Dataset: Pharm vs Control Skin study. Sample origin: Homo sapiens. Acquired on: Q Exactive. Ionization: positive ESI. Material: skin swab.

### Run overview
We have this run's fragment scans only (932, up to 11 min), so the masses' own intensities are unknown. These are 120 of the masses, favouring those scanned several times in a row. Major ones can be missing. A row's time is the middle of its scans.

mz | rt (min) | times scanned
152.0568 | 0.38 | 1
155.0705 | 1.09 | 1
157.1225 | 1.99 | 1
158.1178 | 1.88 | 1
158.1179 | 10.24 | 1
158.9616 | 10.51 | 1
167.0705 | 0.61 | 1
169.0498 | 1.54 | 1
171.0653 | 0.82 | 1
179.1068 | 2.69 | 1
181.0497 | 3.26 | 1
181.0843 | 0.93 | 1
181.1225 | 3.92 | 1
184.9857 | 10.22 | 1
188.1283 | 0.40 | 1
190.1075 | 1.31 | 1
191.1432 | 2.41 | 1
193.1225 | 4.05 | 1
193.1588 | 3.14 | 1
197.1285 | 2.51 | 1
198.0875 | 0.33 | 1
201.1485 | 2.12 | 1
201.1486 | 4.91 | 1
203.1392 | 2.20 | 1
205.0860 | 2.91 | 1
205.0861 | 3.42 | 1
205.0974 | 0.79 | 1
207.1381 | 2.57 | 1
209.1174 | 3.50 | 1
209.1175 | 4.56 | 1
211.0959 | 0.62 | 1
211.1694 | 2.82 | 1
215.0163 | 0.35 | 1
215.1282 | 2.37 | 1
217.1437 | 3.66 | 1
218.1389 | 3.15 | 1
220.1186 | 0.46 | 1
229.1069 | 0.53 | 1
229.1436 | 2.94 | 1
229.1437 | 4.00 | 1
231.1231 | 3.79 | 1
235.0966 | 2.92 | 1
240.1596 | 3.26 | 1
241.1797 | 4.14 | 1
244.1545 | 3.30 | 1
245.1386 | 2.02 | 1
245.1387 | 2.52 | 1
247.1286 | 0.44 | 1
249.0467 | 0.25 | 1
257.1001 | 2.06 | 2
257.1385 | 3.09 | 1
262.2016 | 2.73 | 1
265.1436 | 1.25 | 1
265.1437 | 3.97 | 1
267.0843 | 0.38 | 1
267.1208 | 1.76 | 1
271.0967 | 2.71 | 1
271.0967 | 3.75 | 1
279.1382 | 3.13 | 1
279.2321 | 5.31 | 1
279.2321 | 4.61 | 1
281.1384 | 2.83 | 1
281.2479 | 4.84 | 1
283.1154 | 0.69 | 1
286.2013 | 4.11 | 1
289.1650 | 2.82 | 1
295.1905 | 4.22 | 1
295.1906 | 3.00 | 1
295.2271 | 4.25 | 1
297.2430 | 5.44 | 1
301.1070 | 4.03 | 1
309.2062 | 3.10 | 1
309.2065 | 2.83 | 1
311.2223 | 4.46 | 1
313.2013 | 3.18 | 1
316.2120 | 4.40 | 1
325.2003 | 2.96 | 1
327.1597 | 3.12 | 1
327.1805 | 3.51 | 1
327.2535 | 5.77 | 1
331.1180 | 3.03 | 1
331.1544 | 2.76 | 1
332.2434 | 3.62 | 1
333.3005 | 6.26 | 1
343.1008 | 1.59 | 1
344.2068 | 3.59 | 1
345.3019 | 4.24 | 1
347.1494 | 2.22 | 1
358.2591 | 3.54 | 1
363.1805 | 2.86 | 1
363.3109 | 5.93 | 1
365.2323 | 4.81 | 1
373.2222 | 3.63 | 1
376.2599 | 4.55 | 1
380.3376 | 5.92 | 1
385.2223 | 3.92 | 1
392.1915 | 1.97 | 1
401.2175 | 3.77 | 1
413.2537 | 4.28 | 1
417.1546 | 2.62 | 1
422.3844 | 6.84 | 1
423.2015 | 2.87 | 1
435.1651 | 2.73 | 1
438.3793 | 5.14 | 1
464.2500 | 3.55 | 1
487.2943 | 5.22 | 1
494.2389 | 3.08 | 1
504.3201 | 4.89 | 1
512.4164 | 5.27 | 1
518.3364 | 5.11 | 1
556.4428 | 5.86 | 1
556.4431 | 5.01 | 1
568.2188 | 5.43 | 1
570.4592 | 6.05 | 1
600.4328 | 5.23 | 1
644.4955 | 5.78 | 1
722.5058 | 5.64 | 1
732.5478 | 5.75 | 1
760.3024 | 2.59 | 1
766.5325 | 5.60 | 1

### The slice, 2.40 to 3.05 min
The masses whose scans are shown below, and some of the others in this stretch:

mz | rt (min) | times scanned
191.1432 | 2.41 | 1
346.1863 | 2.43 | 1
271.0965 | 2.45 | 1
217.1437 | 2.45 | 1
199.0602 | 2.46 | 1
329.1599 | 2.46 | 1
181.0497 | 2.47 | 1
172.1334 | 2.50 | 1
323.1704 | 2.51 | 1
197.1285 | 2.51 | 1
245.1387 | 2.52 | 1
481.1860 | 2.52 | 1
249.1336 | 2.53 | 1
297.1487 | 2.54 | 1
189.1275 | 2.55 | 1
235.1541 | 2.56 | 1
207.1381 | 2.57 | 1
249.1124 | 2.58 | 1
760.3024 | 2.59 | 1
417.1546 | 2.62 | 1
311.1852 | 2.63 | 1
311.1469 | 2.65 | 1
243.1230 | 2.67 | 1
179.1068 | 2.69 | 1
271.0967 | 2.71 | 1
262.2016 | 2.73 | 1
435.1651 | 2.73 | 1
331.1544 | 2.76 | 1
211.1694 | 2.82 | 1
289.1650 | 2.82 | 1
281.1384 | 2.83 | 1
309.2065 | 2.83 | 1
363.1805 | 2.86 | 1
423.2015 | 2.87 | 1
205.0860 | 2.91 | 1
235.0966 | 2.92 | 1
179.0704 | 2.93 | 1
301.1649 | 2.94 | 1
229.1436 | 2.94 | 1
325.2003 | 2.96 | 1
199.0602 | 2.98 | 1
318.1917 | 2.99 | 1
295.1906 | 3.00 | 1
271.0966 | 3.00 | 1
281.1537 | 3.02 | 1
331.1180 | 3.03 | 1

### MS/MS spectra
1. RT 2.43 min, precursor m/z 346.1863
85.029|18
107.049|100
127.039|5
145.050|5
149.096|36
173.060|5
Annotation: Likely Rhododendrin, CC(CCc1ccc(O)cc1)OC1OC(CO)C(O)C(O)C1O or a close isomer (C16H24O7, [M+NH4]+).
Fragment ions: 85.029 C4H5O2+; 107.049 C7H7O+; 127.039 C6H7O3+; 145.050 C6H9O4+; 149.096 C10H13O+ (loss of C6H15NO6); 173.060 C11H9O2+

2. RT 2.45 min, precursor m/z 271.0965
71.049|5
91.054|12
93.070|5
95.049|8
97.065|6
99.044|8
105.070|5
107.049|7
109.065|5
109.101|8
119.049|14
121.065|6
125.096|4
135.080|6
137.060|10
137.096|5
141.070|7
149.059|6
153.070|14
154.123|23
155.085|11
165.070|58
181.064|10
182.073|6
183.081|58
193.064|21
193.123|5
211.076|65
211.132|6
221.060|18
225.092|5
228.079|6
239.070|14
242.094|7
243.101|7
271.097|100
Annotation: Tentatively COc1cc(C=Cc2ccc(O)c(C=O)c2)ccc1O or a related isomer (C16H14O4, [M+H]+).
Fragment ions: 71.049 C4H7O+; 91.054 C7H7+ (loss of C9H8O4); 93.070 C7H9+ (loss of C9H6O4); 95.049 C6H7O+ (loss of C10H8O3); 97.065 C6H9O+ (loss of C10H6O3); 99.044 C5H7O2+ (loss of C11H8O2); 105.070 C8H9+ (loss of C8H6O4); 107.049 C7H7O+ (loss of C9H8O3); 109.065 C7H9O+ (loss of C9H6O3); 119.049 C8H7O+ (loss of C8H8O3); 121.065 C8H9O+ (loss of C8H6O3); 135.080 C9H11O+ (loss of C7H4O3); 137.060 C8H9O2+ (loss of C8H6O2); 141.070 C11H9+ (loss of C5H6O4); 149.059 C9H9O2+ (loss of C7H6O2); 153.070 C12H9+ (loss of C4H6O4); 155.085 C12H11+ (loss of C4H4O4); 165.070 C13H9+ (loss of C3H6O4); 181.064 C13H9O+ (loss of C3H6O3); 183.081 C13H11O+ (loss of C3H4O3); 193.064 C14H9O+ (loss of C2H6O3); 211.076 C14H11O2+ (loss of C2H4O2); 221.060 C15H9O2+; 225.092 C15H13O2+ (loss of CH2O2); 239.070 C15H11O3+ (loss of CH4O); 242.094 C15H14O3+•; 243.101 C15H15O3+ (loss of CO); 271.097 precursor
Structure candidates for C16H14O4 [M+H]+, most likely first: COc1cc(C=Cc2ccc(O)c(C=O)c2)ccc1O (0.12); COc1cc(C=Cc2ccc(O)cc2)cc(C=O)c1O (in silico) (0.05); none of these (0.83)

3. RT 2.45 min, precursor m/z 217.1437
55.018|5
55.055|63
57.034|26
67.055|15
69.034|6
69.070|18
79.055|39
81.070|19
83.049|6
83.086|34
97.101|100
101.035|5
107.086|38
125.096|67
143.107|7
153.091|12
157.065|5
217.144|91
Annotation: Tentatively the lipid MG 8:0;O (C11H22O5, [M+H-H2O]+).
Fragment ions: 55.018 C3H3O+ (loss of C8H18O3); 55.055 C4H7+ (loss of C7H14O4); 57.034 C3H5O+ (loss of C8H16O3); 67.055 C5H7+ (loss of C6H14O4); 69.034 C4H5O+ (loss of C7H16O3); 69.070 C5H9+ (loss of C6H12O4); 79.055 C6H7+; 81.070 C6H9+ (loss of C5H12O4); 83.049 C5H7O+ (loss of C6H14O3); 83.086 C6H11+ (loss of C5H10O4); 97.101 C7H13+ (loss of C4H8O4); 107.086 C8H11+; 125.096 C8H13O+ (loss of C3H8O3); 143.107 C8H15O2+ (loss of C3H6O2); 153.091 C9H13O2+; 217.144 precursor

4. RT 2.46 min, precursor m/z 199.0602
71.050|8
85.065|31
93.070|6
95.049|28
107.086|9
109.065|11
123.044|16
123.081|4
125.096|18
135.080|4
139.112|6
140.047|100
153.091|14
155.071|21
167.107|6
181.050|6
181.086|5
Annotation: Tentatively Syringic acid, COc1cc(C(=O)O)cc(OC)c1O or a related isomer (C9H10O5, [M+H]+).
Fragment ions: 71.050 C4H7O+ (loss of C5H4O4); 85.065 C5H9O+ (loss of C4H2O4); 93.070 C7H9+ (loss of C2H2O5); 95.049 C6H7O+ (loss of C3H4O4); 109.065 C7H9O+ (loss of C2H2O4); 123.044 C7H7O2+ (loss of C2H4O3); 140.047 C7H8O3+•; 155.071 C8H11O3+ (loss of CO2); 181.050 C9H9O4+ (loss of H2O)
Structure candidates for C9H10O5 [M+H]+, most likely first: Syringic acid, COc1cc(C(=O)O)cc(OC)c1O (0.42); 3-Hydroxy-4,5-dimethoxybenzoic acid, COc1cc(C(=O)O)cc(O)c1OC (0.12); none of these (0.46)

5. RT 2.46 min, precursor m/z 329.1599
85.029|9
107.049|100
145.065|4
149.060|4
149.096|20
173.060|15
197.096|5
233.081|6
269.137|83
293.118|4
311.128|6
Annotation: Elutes with scan 1, and the two masses fit one molecule, C16H24O7, as [M+NH4]+ there and [M+H]+ here. Tentatively Rhododendrin, CC(CCc1ccc(O)cc1)OC1OC(CO)C(O)C(O)C1O or a related isomer (C16H24O7, [M+H]+).
Fragment ions: 85.029 C4H5O2+; 107.049 C7H7O+; 145.065 C10H9O+; 149.060 C9H9O2+ (loss of C7H16O5); 149.096 C10H13O+ (loss of C6H12O6); 173.060 C11H9O2+; 197.096 C14H13O+; 233.081 C13H13O4+
Structure candidates for C16H24O7 [M+H]+, most likely first: Rhododendrin, CC(CCc1ccc(O)cc1)OC1OC(CO)C(O)C(O)C1O (0.38); CC(O)CCc1ccc(OC2OC(CO)C(O)C(O)C2O)cc1 (0.06); none of these (0.56)

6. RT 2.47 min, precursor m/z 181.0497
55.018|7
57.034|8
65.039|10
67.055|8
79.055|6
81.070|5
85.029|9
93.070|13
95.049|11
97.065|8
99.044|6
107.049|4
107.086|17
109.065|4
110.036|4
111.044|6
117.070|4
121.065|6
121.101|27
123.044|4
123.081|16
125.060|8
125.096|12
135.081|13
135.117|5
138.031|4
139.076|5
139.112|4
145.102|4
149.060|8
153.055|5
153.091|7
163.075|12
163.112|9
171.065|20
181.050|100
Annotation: Appears at about the same time as scan 4, and the two masses fit one molecule, C9H10O5, as [M+H]+ there and [M+H-H2O]+ here. So this ion is probably C9H9O4+.

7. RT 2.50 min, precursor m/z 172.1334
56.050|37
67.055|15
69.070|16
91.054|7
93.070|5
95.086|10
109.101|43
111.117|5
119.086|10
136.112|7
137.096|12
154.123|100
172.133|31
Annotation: Likely formula C9H17NO2 ([M+H]+, ion C9H18NO2+).
Fragment ions: 56.050 C3H6N+ (loss of C6H12O2); 67.055 C5H7+ (loss of C4H11NO2); 69.070 C5H9+ (loss of C4H9NO2); 91.054 C7H7+; 93.070 C7H9+; 95.086 C7H11+ (loss of C2H7NO2); 109.101 C8H13+ (loss of CH5NO2); 111.117 C8H15+ (loss of CH3NO2); 119.086 C9H11+ (loss of 2 H2O + NH3); 136.112 C9H14N+ (loss of 2 H2O); 137.096 C9H13O+ (loss of H2O + NH3); 154.123 C9H16NO+ (loss of H2O); 172.133 precursor

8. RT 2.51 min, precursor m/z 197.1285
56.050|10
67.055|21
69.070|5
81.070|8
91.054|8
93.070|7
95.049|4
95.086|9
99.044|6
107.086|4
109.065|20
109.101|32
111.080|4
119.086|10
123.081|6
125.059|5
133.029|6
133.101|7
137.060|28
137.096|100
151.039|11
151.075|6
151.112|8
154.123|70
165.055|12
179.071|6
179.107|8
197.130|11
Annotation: Ion formula probably C10H17N2O2+.
Fragment ions: 56.050 C3H6N+ (loss of C7H11NO2); 67.055 C5H7+ (loss of C5H10N2O2); 69.070 C5H9+ (loss of C5H8N2O2); 81.070 C6H9+ (loss of C4H8N2O2); 91.054 C7H7+ (loss of C3H10N2O2); 93.070 C7H9+ (loss of C3H8N2O2); 95.049 C6H7O+ (loss of C4H10N2O); 95.086 C7H11+ (loss of C3H6N2O2); 99.044 C5H7O2+ (loss of C5H10N2); 107.086 C8H11+ (loss of C2H6N2O2); 109.065 C7H9O+ (loss of C3H8N2O); 109.101 C8H13+ (loss of C2H4N2O2); 111.080 C7H11O+ (loss of C3H6N2O); 119.086 C9H11+ (loss of CH6N2O2); 123.081 C8H11O+ (loss of C2H6N2O); 125.059 C7H9O2+ (loss of C3H8N2); 137.060 C8H9O2+ (loss of C2H8N2); 137.096 C9H13O+ (loss of CH4N2O); 151.075 C9H11O2+ (loss of CH6N2); 154.123 C9H16NO+ (loss of HNCO); 197.130 precursor

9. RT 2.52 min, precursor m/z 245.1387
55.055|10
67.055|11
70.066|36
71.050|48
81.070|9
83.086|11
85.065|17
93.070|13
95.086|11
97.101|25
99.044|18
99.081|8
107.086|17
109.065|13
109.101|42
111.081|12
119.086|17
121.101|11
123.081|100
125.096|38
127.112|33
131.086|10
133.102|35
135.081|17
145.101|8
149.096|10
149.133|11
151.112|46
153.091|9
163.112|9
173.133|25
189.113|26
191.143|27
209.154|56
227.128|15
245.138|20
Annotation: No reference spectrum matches. No confident formula. Mass differences fit H2O to 227.128, C6H10O5 to 83.086. By mass alone: 151.112 C10H15O+, 127.112 C8H15O+, 125.096 C8H13O+, 123.081 C8H11O+, 121.101 C9H13+, 111.081 C7H11O+, 109.101 C8H13+, 109.065 C7H9O+, 107.086 C8H11+, 99.081 C6H11O+, 99.044 C5H7O2+, 97.101 C7H13+, 95.086 C7H11+, 93.070 C7H9+, 85.065 C5H9O+, 83.086 C6H11+, 81.070 C6H9+, 71.050 C4H7O+, 70.066 C4H8N+. Possible markers: 70.066 (proline immonium).

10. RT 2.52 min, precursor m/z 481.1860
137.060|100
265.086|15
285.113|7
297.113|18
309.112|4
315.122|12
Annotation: Ion formula probably C27H29O8+.
Fragment ions: 137.060 C8H9O2+; 265.086 C17H13O3+; 285.113 C17H17O4+ (loss of C10H12O4); 297.113 C18H17O4+ (loss of C9H12O4); 309.112 C19H17O4+ (loss of C8H12O4); 315.122 C18H19O5+ (loss of C9H10O3)

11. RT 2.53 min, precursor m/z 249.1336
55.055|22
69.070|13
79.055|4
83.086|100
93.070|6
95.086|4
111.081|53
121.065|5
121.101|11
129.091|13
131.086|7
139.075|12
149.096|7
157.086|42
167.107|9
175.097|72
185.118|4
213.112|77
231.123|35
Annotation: Tentatively the lipid MG 8:1;O2 (C11H20O6, [M+H]+).
Fragment ions: 55.055 C4H7+ (loss of C7H14O6); 69.070 C5H9+ (loss of C6H12O6); 79.055 C6H7+; 83.086 C6H11+ (loss of C5H10O6); 93.070 C7H9+; 95.086 C7H11+ (loss of C4H10O6); 111.081 C7H11O+ (loss of C4H10O5); 121.065 C8H9O+; 121.101 C9H13+; 129.091 C7H13O2+ (loss of C4H8O4); 131.086 C10H11+; 139.075 C8H11O2+; 149.096 C10H13O+; 157.086 C8H13O3+ (loss of C3H8O3); 167.107 C10H15O2+; 175.097 C8H15O4+ (loss of C3H6O2); 185.118 C10H17O3+ (loss of CH2O2 + H2O); 213.112 C11H17O4+ (loss of 2 H2O); 231.123 C11H19O5+ (loss of H2O)

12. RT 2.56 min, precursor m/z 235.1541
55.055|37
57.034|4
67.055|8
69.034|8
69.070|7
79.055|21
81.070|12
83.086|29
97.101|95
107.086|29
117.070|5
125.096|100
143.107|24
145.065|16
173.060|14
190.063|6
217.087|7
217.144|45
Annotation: Tentatively the lipid MG 8:0;O (C11H22O5, [M+H]+).
Fragment ions: 55.055 C4H7+ (loss of C7H16O5); 57.034 C3H5O+ (loss of C8H18O4); 67.055 C5H7+; 69.034 C4H5O+; 69.070 C5H9+ (loss of C6H14O5); 79.055 C6H7+; 81.070 C6H9+; 83.086 C6H11+ (loss of C5H12O5); 97.101 C7H13+ (loss of C4H10O5); 107.086 C8H11+; 117.070 C9H9+; 125.096 C8H13O+; 143.107 C8H15O2+ (loss of C3H8O3); 217.144 C11H21O4+ (loss of H2O)

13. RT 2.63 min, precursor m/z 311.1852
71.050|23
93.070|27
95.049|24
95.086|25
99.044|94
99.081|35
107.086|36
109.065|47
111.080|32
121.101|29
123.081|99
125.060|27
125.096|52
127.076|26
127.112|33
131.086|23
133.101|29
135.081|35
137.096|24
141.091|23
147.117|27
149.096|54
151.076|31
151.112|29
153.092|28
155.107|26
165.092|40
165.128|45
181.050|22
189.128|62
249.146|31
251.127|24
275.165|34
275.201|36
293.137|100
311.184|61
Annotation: The ion is C17H27O5+. A better scan would help confirm this.
Fragment ions: 71.050 C4H7O+; 93.070 C7H9+; 95.049 C6H7O+; 95.086 C7H11+; 99.044 C5H7O2+; 99.081 C6H11O+; 107.086 C8H11+; 109.065 C7H9O+; 111.080 C7H11O+; 121.101 C9H13+ (loss of C8H14O5); 123.081 C8H11O+ (loss of C9H16O4); 125.060 C7H9O2+ (loss of C10H18O3); 125.096 C8H13O+ (loss of C9H14O4); 127.076 C7H11O2+ (loss of C10H16O3); 127.112 C8H15O+ (loss of C9H12O4); 131.086 C10H11+ (loss of C7H16O5); 133.101 C10H13+ (loss of C7H14O5); 135.081 C9H11O+ (loss of C8H16O4); 137.096 C9H13O+ (loss of C8H14O4); 141.091 C8H13O2+ (loss of C9H14O3); 147.117 C11H15+ (loss of C6H12O5); 149.096 C10H13O+ (loss of C7H14O4); 151.076 C9H11O2+ (loss of C8H16O3); 151.112 C10H15O+ (loss of C7H12O4); 153.092 C9H13O2+ (loss of C8H14O3); 155.107 C9H15O2+ (loss of C8H12O3); 165.092 C10H13O2+ (loss of C7H14O3); 165.128 C11H17O+ (loss of C6H10O4); 181.050 C9H9O4+ (loss of C8H18O); 189.128 C13H17O+ (loss of C4H10O4); 275.165 C17H23O3+ (loss of 2 H2O); 311.184 precursor

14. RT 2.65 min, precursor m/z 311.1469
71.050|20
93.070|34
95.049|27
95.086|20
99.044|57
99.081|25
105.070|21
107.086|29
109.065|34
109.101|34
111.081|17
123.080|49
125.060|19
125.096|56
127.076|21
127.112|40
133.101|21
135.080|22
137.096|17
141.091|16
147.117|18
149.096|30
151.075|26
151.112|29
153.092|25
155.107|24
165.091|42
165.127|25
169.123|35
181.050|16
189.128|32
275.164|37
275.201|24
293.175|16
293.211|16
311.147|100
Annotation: Likely formula C14H24O6 ([M+Na]+, ion C14H24NaO6+).
Fragment ions: 71.050 C4H7O+; 93.070 C7H9+; 95.049 C6H7O+; 95.086 C7H11+; 99.044 C5H7O2+; 99.081 C6H11O+; 105.070 C8H9+; 107.086 C8H11+; 109.065 C7H9O+; 109.101 C8H13+; 111.081 C7H11O+; 123.080 C8H11O+ (loss of C6H13NaO5); 125.060 C7H9O2+ (loss of C7H15NaO4); 125.096 C8H13O+ (loss of C6H11NaO5); 127.076 C7H11O2+ (loss of C7H13NaO4); 127.112 C8H15O+ (loss of C6H9NaO5); 133.101 C10H13+; 135.080 C9H11O+; 137.096 C9H13O+ (loss of C5H11NaO5); 141.091 C8H13O2+ (loss of C6H11NaO4); 147.117 C11H15+; 149.096 C10H13O+; 151.075 C9H11O2+; 151.112 C10H15O+ (loss of C4H9NaO5); 153.092 C9H13O2+ (loss of C5H11NaO4); 155.107 C9H15O2+ (loss of C5H9NaO4); 165.091 C10H13O2+; 165.127 C11H17O+ (loss of C3H7NaO5); 169.123 C10H17O2+ (loss of C4H7NaO4); 189.128 C13H17O+; 311.147 precursor

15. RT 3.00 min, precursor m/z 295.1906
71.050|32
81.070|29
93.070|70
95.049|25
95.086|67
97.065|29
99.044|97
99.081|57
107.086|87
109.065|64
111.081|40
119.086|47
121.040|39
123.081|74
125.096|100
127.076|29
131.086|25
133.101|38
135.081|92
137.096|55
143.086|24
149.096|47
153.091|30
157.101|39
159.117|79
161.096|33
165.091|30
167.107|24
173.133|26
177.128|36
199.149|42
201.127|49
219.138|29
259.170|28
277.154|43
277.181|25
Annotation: The ion is C17H27O4+.
Fragment ions: 71.050 C4H7O+; 81.070 C6H9+; 93.070 C7H9+; 95.049 C6H7O+; 95.086 C7H11+; 97.065 C6H9O+ (loss of C11H18O3); 99.044 C5H7O2+ (loss of C12H20O2); 99.081 C6H11O+ (loss of C11H16O3); 107.086 C8H11+ (loss of C9H16O4); 109.065 C7H9O+ (loss of C10H18O3); 111.081 C7H11O+ (loss of C10H16O3); 119.086 C9H11+ (loss of C8H16O4); 123.081 C8H11O+ (loss of C9H16O3); 125.096 C8H13O+ (loss of C9H14O3); 127.076 C7H11O2+ (loss of C10H16O2); 131.086 C10H11+ (loss of C7H16O4); 133.101 C10H13+ (loss of C7H14O4); 135.081 C9H11O+ (loss of C8H16O3); 137.096 C9H13O+ (loss of C8H14O3); 143.086 C11H11+; 149.096 C10H13O+ (loss of C7H14O3); 153.091 C9H13O2+ (loss of C8H14O2); 157.101 C12H13+; 159.117 C12H15+ (loss of C5H12O4); 161.096 C11H13O+ (loss of C6H14O3); 165.091 C10H13O2+ (loss of C7H14O2); 167.107 C10H15O2+ (loss of C7H12O2); 173.133 C13H17+ (loss of C4H10O4); 177.128 C12H17O+ (loss of C5H10O3); 199.149 C15H19+; 201.127 C14H17O+; 219.138 C14H19O2+ (loss of C3H8O2); 259.170 C17H23O2+ (loss of 2 H2O)

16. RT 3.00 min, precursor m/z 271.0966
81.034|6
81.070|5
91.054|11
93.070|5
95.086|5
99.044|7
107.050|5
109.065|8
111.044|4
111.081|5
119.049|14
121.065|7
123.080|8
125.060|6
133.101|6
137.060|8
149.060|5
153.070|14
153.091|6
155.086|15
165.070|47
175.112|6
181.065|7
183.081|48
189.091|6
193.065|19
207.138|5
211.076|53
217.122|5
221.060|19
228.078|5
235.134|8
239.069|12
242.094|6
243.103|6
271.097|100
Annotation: The ion is C16H15O4+.
Fragment ions: 81.034 C5H5O+ (loss of C11H10O3); 81.070 C6H9+ (loss of C10H6O4); 91.054 C7H7+ (loss of C9H8O4); 93.070 C7H9+ (loss of C9H6O4); 99.044 C5H7O2+ (loss of C11H8O2); 107.050 C7H7O+ (loss of C9H8O3); 109.065 C7H9O+ (loss of C9H6O3); 111.044 C6H7O2+ (loss of C10H8O2); 119.049 C8H7O+ (loss of C8H8O3); 121.065 C8H9O+ (loss of C8H6O3); 123.080 C8H11O+ (loss of C8H4O3); 125.060 C7H9O2+ (loss of C9H6O2); 137.060 C8H9O2+ (loss of C8H6O2); 149.060 C9H9O2+ (loss of C7H6O2); 153.070 C12H9+ (loss of C4H6O4); 155.086 C12H11+ (loss of C4H4O4); 165.070 C13H9+ (loss of C3H6O4); 181.065 C13H9O+ (loss of C3H6O3); 183.081 C13H11O+ (loss of C3H4O3); 189.091 C12H13O2+ (loss of C4H2O2); 193.065 C14H9O+ (loss of C2H6O3); 211.076 C14H11O2+ (loss of C2H4O2); 221.060 C15H9O2+; 242.094 C15H14O3+•; 243.103 C15H15O3+ (loss of CO); 271.097 precursor

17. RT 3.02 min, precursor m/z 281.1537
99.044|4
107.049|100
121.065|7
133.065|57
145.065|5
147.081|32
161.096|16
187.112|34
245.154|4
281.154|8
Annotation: The ion is C19H21O2+.
Fragment ions: 99.044 C5H7O2+ (loss of C14H14); 107.049 C7H7O+ (loss of C12H14O); 121.065 C8H9O+ (loss of C11H12O); 133.065 C9H9O+ (loss of C10H12O); 145.065 C10H9O+ (loss of C9H12O); 147.081 C10H11O+ (loss of C9H10O); 161.096 C11H13O+ (loss of C8H8O); 187.112 C13H15O+ (loss of C6H6O); 281.154 precursor

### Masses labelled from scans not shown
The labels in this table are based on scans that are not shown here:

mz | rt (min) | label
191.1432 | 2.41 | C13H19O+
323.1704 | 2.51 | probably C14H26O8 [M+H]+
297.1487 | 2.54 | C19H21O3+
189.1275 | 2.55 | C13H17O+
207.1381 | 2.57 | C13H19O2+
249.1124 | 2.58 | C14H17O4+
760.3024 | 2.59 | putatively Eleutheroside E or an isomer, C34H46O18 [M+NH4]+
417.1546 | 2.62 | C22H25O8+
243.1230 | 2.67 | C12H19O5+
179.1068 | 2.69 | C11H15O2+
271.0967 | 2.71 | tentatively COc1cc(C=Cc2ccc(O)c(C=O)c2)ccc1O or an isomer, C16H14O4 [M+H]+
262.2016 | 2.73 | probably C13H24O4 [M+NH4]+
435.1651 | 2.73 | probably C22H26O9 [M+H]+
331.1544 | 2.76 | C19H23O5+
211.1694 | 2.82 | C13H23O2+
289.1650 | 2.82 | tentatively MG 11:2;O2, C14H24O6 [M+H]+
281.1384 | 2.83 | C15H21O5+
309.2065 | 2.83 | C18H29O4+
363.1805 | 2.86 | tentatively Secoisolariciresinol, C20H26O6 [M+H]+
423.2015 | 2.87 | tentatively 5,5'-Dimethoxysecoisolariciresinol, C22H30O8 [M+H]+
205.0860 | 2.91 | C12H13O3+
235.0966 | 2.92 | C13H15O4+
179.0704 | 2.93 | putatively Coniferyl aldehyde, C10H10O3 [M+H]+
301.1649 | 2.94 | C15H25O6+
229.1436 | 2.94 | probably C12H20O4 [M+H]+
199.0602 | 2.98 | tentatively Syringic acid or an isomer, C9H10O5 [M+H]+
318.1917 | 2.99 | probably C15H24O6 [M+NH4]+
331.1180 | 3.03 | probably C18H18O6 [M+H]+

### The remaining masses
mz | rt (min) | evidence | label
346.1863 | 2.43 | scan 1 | likely Rhododendrin or an isomer, C16H24O7 [M+NH4]+
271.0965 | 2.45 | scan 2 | tentatively COc1cc(C=Cc2ccc(O)c(C=O)c2)ccc1O or an isomer, C16H14O4 [M+H]+
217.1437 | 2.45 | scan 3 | tentatively MG 8:0;O, C11H22O5 [M+H-H2O]+
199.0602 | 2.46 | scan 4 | tentatively Syringic acid or an isomer, C9H10O5 [M+H]+
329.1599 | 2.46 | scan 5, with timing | probably [M+H]+ of the molecule that gives 346.1863 (likely Rhododendrin or an isomer)
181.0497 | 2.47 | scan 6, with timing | probably [M+H-H2O]+ of the molecule that gives 199.0602 (tentatively Syringic acid or an isomer)
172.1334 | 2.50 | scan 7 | probably C9H17NO2 [M+H]+
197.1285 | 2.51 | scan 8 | tentatively C10H17N2O2+
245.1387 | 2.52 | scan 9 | not assigned
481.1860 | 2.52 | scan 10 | tentatively C27H29O8+
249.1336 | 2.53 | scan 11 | tentatively MG 8:1;O2, C11H20O6 [M+H]+
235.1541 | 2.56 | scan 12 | tentatively MG 8:0;O, C11H22O5 [M+H]+
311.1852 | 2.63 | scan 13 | probably C17H27O5+
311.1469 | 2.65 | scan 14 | probably C14H24O6 [M+Na]+
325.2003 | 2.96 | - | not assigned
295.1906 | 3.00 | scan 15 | C17H27O4+
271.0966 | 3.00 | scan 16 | C16H15O4+
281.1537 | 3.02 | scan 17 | C19H21O2+

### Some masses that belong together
- At 2.43 min, 2 masses probably come from one molecule, likely Rhododendrin or an isomer (C16H24O7): 346.1863 [M+NH4]+ and 329.1599 [M+H]+.
- At 2.46 min, 2 masses probably come from one molecule, tentatively Syringic acid or an isomer (C9H10O5): 199.0602 [M+H]+ and 181.0497 [M+H-H2O]+.